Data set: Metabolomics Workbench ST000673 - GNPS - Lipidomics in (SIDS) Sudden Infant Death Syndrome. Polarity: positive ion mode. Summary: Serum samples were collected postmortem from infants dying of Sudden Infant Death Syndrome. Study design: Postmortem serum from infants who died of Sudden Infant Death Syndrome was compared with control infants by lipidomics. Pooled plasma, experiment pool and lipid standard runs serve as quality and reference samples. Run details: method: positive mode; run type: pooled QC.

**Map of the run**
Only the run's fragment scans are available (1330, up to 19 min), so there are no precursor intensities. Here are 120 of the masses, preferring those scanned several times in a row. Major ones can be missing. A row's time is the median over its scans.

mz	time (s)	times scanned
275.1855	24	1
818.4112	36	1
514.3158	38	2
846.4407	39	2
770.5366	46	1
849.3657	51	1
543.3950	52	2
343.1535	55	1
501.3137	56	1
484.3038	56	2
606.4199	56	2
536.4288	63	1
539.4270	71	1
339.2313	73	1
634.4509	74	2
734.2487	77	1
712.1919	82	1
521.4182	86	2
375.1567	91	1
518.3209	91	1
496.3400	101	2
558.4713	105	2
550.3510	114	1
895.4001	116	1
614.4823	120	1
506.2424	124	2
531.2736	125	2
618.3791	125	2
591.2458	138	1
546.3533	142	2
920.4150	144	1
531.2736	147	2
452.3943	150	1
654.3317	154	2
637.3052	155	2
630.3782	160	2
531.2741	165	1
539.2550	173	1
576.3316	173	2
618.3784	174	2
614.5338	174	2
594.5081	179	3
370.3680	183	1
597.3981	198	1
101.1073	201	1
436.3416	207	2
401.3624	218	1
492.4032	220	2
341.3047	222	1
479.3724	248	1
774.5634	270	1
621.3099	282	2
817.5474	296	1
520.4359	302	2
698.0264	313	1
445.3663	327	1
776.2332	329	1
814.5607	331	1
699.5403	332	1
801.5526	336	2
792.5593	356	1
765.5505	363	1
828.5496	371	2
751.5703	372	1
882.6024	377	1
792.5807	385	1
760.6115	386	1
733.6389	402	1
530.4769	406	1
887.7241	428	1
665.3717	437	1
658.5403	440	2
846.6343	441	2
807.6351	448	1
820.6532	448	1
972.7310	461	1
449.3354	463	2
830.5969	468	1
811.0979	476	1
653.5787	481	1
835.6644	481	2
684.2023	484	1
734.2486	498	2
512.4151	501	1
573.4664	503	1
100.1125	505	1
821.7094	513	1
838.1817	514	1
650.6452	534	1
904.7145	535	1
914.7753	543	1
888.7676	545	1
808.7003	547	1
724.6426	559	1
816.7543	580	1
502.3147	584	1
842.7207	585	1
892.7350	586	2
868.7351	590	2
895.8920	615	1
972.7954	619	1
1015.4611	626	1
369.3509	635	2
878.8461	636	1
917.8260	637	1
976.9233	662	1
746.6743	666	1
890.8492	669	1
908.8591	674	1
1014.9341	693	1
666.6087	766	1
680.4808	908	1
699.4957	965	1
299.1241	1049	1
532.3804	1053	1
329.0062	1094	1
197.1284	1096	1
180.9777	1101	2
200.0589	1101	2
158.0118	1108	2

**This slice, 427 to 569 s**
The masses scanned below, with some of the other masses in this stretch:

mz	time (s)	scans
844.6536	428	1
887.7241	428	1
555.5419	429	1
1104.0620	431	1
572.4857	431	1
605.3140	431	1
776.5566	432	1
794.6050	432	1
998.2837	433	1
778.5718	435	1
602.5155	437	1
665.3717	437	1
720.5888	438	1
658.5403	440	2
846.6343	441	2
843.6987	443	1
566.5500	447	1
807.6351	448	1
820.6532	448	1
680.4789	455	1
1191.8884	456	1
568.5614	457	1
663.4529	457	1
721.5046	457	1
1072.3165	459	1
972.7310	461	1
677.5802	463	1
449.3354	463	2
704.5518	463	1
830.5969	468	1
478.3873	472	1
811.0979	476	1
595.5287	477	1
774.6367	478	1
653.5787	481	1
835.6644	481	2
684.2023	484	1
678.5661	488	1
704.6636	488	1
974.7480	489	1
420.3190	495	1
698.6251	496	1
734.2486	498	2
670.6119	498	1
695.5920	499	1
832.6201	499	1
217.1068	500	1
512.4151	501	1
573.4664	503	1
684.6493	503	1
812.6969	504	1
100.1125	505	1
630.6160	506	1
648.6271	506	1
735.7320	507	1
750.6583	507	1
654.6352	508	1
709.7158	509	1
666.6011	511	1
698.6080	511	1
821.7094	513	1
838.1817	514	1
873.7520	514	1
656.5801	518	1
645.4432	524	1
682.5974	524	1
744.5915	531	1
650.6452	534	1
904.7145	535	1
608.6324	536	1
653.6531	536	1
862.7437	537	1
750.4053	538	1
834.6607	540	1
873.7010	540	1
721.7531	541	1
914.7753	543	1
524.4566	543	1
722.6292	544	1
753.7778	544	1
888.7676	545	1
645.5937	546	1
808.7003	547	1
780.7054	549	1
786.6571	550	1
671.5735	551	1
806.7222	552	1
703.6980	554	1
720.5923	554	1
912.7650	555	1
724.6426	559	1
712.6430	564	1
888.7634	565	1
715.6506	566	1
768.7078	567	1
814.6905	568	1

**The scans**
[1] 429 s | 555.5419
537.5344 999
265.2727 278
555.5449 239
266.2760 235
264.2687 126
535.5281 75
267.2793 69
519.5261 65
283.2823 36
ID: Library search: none. Ranked ion formulas (unconfirmed): C34H71N2O3+ 0.83. Top candidate: [M+H]+ of C34H70N2O3. Under C34H71N2O3+: peaks explained: 537.5344 C34H69N2O2+, 519.5261 C34H67N2O+, 264.2687 C18H34N+. Losses from the precursor: H2O to 537.5344.

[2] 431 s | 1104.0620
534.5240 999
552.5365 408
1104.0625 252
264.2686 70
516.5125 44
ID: Tentative composition C70H139N2O6+. Some main peaks are unassigned, so the spectrum may be mixed.

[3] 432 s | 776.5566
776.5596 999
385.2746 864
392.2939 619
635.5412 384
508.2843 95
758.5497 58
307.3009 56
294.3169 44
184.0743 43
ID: A weak lead: PE O-40:7, C45H78NO7P, [M+H]+. Estimated probability 0.51.
Peaks: 184.0743 = C5H15NO4P+; 294.3169 = C20H40N+; 307.3009 = C21H39O+; 385.2746 = C25H37O3+; 508.2843 = C27H43NO6P+; 635.5412 = C43H71O3+; 758.5497 = C45H77NO6P+ (loss of H2O); 776.5596 = precursor

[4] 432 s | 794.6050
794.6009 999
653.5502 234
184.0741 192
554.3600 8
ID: Ion C46H85NO7P+, likely [M+H]+ of C46H84NO7P; structure open. Estimated probability 0.82. Likely class: Glycerophospholipids.
Peaks: 184.0741 = C5H15NO4P+; 794.6009 = precursor

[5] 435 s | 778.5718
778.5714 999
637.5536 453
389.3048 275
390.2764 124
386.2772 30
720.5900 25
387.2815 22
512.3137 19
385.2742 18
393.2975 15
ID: The ion is C45H81NO7P+.

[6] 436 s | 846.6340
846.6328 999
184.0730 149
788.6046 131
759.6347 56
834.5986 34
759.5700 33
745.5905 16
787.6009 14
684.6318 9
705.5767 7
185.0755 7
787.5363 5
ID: Level 3: PC O-42:7 | C50H88NO7P | [M+H]+.
Peaks: 184.0730 = C5H15NO4P+; 684.6318 = C45H82NO3+; 745.5905 = C46H82O5P+; 759.5700 = C46H80O6P+ (loss of C4H9NO); 787.6009 = C48H84O6P+ (loss of C2H5NO); 788.6046 = C48H85O6P+•; 846.6328 = precursor

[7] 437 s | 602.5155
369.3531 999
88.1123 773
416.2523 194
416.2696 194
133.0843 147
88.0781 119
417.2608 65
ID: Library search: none. Ranked ion formulas (unconfirmed): C38H68NO4+ 0.11. By mass alone: 88.1123 C5H14N+.

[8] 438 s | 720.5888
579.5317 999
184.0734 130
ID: Probably PC O-32:0, C40H82NO7P, as [M+H]+. A better scan would help confirm this. Estimated probability 0.76.
Peaks: 184.0734 = C5H15NO4P+; 579.5317 = C37H71O4+

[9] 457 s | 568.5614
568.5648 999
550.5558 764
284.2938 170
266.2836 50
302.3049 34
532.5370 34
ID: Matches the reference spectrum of Cer 36:0;O2: C36H73NO3, ion [M+H]+.
Peaks: 266.2836 = C18H36N+; 284.2938 = C18H38NO+; 302.3049 = C18H40NO2+; 550.5558 = C36H72NO2+ (loss of H2O); 568.5648 = precursor

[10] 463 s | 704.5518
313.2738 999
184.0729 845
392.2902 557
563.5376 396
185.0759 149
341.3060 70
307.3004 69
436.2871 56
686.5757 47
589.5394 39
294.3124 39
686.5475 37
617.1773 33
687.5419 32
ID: The ion is C39H79NO7P+. Estimated probability 1.00.
Peaks: 184.0729 = C5H15NO4P+; 307.3004 = C21H39O+; 313.2738 = C19H37O3+; 341.3060 = C21H41O3+; 392.2902 = C20H43NO4P+; 563.5376 = C37H71O3+

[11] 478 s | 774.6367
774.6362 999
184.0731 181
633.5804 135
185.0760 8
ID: [M+H]+ of PC O-36:1, C44H88NO7P. Estimated probability 0.99.
Peaks: 184.0731 = C5H15NO4P+; 633.5804 = C41H77O4+; 774.6362 = precursor

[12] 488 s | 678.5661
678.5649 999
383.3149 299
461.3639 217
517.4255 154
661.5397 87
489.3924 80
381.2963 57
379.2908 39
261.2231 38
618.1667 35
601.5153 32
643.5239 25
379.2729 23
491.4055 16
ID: Level 3: TG 38:3 | C41H72O6 | [M+NH4]+.
Peaks: 383.3149 = C23H43O4+; 461.3639 = C29H49O4+; 489.3924 = C31H53O4+; 517.4255 = C33H57O4+; 661.5397 = C41H73O6+ (loss of NH3); 678.5649 = precursor

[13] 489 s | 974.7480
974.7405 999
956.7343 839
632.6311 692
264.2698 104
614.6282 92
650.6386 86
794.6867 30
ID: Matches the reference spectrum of Hex2Cer 18:1;O2/24:0: C54H103NO13, ion [M+H]+. Double-bond positions are not determined.
Peaks: 264.2698 = C18H34N+; 632.6311 = C42H82NO2+; 794.6867 = C48H92NO7+; 956.7343 = C54H102NO12+ (loss of H2O); 974.7405 = precursor

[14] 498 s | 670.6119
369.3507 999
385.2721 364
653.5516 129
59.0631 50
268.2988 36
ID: A weak lead: Cer 42:2;O2, C42H81NO3, [M+Na]+. Another ion of the same compound would help confirm this. Estimated probability 0.50.

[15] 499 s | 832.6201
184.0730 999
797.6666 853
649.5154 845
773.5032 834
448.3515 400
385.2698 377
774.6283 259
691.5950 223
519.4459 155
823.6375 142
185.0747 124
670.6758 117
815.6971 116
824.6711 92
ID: The ion is C49H87NO7P+. Estimated probability 0.97.
Peaks: 184.0730 = C5H15NO4P+; 385.2698 = C18H42O6P+; 519.4459 = C36H57NO+•

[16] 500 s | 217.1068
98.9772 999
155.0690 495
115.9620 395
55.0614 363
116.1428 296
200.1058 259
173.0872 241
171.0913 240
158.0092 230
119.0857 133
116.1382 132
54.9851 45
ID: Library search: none. No formula scored well. By mass alone: 171.0913 C11H11N2+.

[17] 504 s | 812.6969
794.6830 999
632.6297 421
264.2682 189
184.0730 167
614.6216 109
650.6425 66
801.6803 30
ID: Ion C48H94NO8+, likely [M+H]+ of C48H93NO8; structure open. Estimated probability 1.00.
Peaks: 264.2682 = C18H34N+; 614.6216 = C42H80NO+; 650.6425 = C42H84NO3+; 794.6830 = C48H92NO7+ (loss of H2O)

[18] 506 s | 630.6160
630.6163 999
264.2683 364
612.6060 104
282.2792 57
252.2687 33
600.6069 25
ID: The ion is C42H80NO2+. Estimated probability 1.00. Likely class: Sphingolipids.
Peaks: 252.2687 = C17H34N+; 264.2683 = C18H34N+; 282.2792 = C18H36NO+; 600.6069 = C41H78NO+ (loss of CH2O); 612.6060 = C42H78NO+ (loss of H2O); 630.6163 = precursor

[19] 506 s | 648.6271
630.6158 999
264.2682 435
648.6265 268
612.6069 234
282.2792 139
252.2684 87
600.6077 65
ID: Level 3: Cer 18:1;O2/24:1 | C42H81NO3 | [M+H]+.
Peaks: 252.2684 = C17H34N+; 264.2682 = C18H34N+; 282.2792 = C18H36NO+; 600.6077 = C41H78NO+ (loss of CH4O2); 612.6069 = C42H78NO+ (loss of 2 H2O); 630.6158 = C42H80NO2+ (loss of H2O); 648.6265 = precursor

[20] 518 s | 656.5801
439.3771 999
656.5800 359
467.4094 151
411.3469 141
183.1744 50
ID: Tentative composition C39H78NO6+.
Peaks: 183.1744 = C12H23O+; 411.3469 = C25H47O4+; 439.3771 = C27H51O4+; 467.4094 = C29H55O4+; 656.5800 = precursor

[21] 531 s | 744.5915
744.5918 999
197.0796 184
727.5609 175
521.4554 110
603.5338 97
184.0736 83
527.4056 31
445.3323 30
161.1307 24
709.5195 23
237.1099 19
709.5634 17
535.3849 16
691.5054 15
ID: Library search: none. No formula scored well.

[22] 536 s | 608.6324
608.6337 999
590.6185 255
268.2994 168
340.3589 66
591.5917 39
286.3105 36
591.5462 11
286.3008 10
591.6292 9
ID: Ion C40H82NO2+, likely [M+H]+ of C40H81NO2; structure open.

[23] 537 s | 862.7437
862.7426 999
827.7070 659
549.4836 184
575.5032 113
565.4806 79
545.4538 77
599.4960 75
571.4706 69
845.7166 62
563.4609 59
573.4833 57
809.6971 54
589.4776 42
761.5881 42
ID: Tentative composition C53H98NO7+. The selected precursor is its M+2 isotope peak.

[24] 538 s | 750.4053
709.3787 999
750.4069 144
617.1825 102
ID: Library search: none. Ranked ion formulas (unconfirmed): C39H60NO13+ 0.30.

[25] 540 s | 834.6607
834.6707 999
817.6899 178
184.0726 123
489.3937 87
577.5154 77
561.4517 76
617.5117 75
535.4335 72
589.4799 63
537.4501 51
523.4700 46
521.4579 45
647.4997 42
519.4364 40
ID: Level 3: TG 50:9 | C53H84O6 | [M+NH4]+. Sum composition; the individual chains are not resolved.
Peaks: 489.3937 = C31H53O4+; 521.4579 = C33H61O4+; 523.4700 = C33H63O4+; 535.4335 = C33H59O5+; 537.4501 = C33H61O5+; 561.4517 = C35H61O5+; 589.4799 = C37H65O5+; 617.5117 = C39H69O5+; 647.4997 = C43H67O4+; 834.6707 = precursor

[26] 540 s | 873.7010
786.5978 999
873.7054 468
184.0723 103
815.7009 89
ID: Tentative composition C49H98N2O8P+.
Peaks: 786.5978 = C44H85NO8P+ (loss of C5H13N); 815.7009 = C47H96N2O6P+ (loss of C2H2O2); 873.7054 = precursor

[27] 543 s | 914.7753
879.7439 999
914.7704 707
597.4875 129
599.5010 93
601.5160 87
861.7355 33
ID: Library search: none. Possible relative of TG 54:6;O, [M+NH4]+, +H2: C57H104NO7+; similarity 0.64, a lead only. No formula scored well. Losses from the precursor: H2O + NH3 to 879.7439.

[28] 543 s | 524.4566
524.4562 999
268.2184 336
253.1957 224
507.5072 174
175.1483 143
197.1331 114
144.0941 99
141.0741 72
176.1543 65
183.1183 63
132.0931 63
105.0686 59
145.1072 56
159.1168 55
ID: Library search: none. No formula scored well. By mass alone: 159.1168 C12H15+.

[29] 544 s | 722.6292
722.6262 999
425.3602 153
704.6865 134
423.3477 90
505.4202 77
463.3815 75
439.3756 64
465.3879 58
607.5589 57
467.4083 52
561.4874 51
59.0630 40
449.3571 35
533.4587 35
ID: Tentative composition C44H84NO6+.

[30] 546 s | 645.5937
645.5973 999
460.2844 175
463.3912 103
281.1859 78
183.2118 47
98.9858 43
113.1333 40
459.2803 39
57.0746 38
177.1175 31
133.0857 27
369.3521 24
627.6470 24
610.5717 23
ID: Tentative composition C39H82O4P+. A better scan would help confirm this.

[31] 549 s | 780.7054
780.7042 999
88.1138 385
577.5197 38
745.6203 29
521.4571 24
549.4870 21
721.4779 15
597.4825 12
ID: The ion is C48H94NO6+. A better scan would help confirm this.

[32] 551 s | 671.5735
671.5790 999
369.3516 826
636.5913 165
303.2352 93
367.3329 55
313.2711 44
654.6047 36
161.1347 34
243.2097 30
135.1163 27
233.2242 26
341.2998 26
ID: Probably CE 20:5, C47H74O2, as [M+H]+. A better scan would help confirm this. Estimated probability 0.71.
Peaks: 369.3516 = C27H45+; 671.5790 = precursor

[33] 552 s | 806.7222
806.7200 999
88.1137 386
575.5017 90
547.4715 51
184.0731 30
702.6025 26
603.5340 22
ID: The ion is C50H96NO6+.

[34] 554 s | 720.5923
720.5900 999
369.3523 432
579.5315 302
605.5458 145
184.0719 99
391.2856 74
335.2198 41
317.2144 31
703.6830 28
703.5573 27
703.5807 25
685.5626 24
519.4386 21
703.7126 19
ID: Tentatively CCCCCC(O)C=CC1C(=O)C=CC1CC=CCCCC(=O)OC1CCC2(C)C(=CCC3C2CCC2(C)C(C(C)CCCC(C)C)CCC32)C1 or a related isomer (C47H74O4, [M+NH4]+). Estimated probability 0.52. Likely class: Steroids and steroid derivatives.
Ranked candidates for C47H74O4 [M+NH4]+: CCCCCC(O)C=CC1C(=O)C=CC1CC=CCCCC(=O)OC1CCC2(C)C(=CCC3C2CCC2(C)C(C(C)CCCC(C)C)CCC32)C1, p=40%; not listed, p=60%
Peaks: 335.2198 = C20H31O4+; 369.3523 = C27H45+; 391.2856 = C24H39O4+; 519.4386 = C33H59O4+; 579.5315 = C37H71O4+; 720.5900 = precursor

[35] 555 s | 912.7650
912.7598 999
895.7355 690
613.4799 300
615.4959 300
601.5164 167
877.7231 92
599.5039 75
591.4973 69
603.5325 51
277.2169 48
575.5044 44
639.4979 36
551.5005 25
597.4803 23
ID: Tentative composition C57H102NO7+.
Peaks: 277.2169 = C18H29O2+; 575.5044 = C37H67O4+; 591.4973 = C37H67O5+; 599.5039 = C39H67O4+; 601.5164 = C39H69O4+; 603.5325 = C39H71O4+; 613.4799 = C39H65O5+; 615.4959 = C39H67O5+; 639.4979 = C41H67O5+; 877.7231 = C57H97O6+ (loss of H2O + NH3); 895.7355 = C57H99O7+ (loss of NH3); 912.7598 = precursor

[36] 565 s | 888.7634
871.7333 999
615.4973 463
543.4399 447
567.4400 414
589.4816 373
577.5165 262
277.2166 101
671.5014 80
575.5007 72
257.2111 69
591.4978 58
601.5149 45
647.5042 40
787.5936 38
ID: The ion is C55H102NO7+. Estimated probability 0.99. Likely class: Glycerolipids.
Peaks: 257.2111 = C15H29O3+; 277.2166 = C18H29O2+; 543.4399 = C35H59O4+; 575.5007 = C37H67O4+; 577.5165 = C37H69O4+; 589.4816 = C37H65O5+; 591.4978 = C37H67O5+; 615.4973 = C39H67O5+

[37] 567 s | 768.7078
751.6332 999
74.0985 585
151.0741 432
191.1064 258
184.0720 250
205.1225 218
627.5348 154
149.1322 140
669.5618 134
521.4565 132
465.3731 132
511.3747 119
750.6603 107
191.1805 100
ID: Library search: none. No formula scored well. By mass alone: 149.1322 C11H17+.

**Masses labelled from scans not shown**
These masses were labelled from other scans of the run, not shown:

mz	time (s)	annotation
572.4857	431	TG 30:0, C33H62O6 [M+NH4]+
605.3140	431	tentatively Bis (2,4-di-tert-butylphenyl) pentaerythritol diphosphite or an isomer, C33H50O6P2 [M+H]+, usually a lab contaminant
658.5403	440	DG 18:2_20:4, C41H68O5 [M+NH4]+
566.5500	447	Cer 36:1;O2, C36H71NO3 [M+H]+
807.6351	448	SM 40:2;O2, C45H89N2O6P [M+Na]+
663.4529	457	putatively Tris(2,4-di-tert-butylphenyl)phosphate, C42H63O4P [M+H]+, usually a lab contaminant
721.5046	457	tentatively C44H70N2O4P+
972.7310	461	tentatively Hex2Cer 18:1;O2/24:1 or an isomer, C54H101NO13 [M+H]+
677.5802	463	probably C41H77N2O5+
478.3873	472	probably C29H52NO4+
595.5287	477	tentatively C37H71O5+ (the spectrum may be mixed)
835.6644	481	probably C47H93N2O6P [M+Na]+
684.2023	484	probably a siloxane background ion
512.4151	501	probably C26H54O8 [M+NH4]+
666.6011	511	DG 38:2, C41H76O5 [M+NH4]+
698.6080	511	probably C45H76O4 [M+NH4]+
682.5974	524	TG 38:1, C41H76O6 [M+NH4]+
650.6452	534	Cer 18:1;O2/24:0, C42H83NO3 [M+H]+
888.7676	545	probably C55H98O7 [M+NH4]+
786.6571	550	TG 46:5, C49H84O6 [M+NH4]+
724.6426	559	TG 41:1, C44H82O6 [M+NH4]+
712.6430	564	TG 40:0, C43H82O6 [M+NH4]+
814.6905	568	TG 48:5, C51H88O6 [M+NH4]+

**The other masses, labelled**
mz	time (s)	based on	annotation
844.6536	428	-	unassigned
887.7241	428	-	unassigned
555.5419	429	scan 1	unassigned
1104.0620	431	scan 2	tentatively C70H139N2O6+ (the spectrum may be mixed)
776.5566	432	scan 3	tentatively PE O-40:7, C45H78NO7P [M+H]+
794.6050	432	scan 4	probably C46H84NO7P [M+H]+
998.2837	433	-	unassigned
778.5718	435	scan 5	probably C45H81NO7P+
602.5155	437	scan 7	unassigned
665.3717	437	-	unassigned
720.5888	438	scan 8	likely PC O-32:0, C40H82NO7P [M+H]+
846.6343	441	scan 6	PC O-42:7, C50H88NO7P [M+H]+
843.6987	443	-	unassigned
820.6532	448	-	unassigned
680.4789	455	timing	probably [M+NH4]+ of the molecule that gives 663.4529 (putatively Tris(2,4-di-tert-butylphenyl)phosphate), usually a lab contaminant
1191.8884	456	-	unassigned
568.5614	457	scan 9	putatively Cer 36:0;O2, C36H73NO3 [M+H]+
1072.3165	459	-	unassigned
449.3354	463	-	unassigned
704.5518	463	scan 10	C39H79NO7P+
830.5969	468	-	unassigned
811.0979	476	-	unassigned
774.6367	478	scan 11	PC O-36:1, C44H88NO7P [M+H]+
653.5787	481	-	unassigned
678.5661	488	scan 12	TG 38:3, C41H72O6 [M+NH4]+
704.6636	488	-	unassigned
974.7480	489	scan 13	putatively Hex2Cer 18:1;O2/24:0, C54H103NO13 [M+H]+
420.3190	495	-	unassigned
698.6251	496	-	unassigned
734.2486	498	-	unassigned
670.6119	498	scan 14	tentatively Cer 42:2;O2, C42H81NO3 [M+Na]+
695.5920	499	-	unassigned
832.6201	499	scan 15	C49H87NO7P+
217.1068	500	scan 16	unassigned
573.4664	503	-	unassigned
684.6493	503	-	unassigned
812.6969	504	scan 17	probably C48H93NO8 [M+H]+
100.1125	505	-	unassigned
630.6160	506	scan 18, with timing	probably [M+H-H2O]+ of the molecule that gives 648.6271 (Cer 18:1;O2/24:1)
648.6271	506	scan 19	Cer 18:1;O2/24:1, C42H81NO3 [M+H]+
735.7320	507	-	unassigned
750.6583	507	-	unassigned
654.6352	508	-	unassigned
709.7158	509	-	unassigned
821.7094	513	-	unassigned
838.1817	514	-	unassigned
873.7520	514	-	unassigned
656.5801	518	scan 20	tentatively C39H78NO6+
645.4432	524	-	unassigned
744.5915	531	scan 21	unassigned
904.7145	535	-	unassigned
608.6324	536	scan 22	probably C40H81NO2 [M+H]+
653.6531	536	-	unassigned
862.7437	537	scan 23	perhaps an isotope peak of C53H98NO7+
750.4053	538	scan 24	unassigned
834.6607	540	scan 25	TG 50:9, C53H84O6 [M+NH4]+
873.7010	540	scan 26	tentatively C49H98N2O8P+
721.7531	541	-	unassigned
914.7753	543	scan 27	unassigned
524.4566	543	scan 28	unassigned
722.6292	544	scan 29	tentatively C44H84NO6+
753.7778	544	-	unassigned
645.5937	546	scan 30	tentatively C39H82O4P+
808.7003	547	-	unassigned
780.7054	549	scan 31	probably C48H94NO6+
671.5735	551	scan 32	likely CE 20:5, C47H74O2 [M+H]+
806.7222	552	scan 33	probably C50H96NO6+
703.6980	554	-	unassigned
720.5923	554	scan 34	tentatively CCCCCC(O)C=CC1C(=O)C=CC1CC=CCCCC(=O)OC1CCC2(C)C(=CCC3C2CCC2(C)C(C(C)CCCC(C)C)CCC32)C1 or an isomer, C47H74O4 [M+NH4]+
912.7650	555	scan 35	tentatively C57H102NO7+
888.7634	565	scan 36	C55H102NO7+
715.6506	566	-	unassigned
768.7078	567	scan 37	unassigned

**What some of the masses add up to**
- At 457 s, 2 masses probably come from one molecule, putatively Tris(2,4-di-tert-butylphenyl)phosphate (C42H63O4P), usually a lab contaminant: 663.4529 [M+H]+ and 680.4789 [M+NH4]+.
- At 506 s, 2 masses probably come from one molecule, Cer 18:1;O2/24:1 (C42H81NO3): 648.6271 [M+H]+ and 630.6160 [M+H-H2O]+.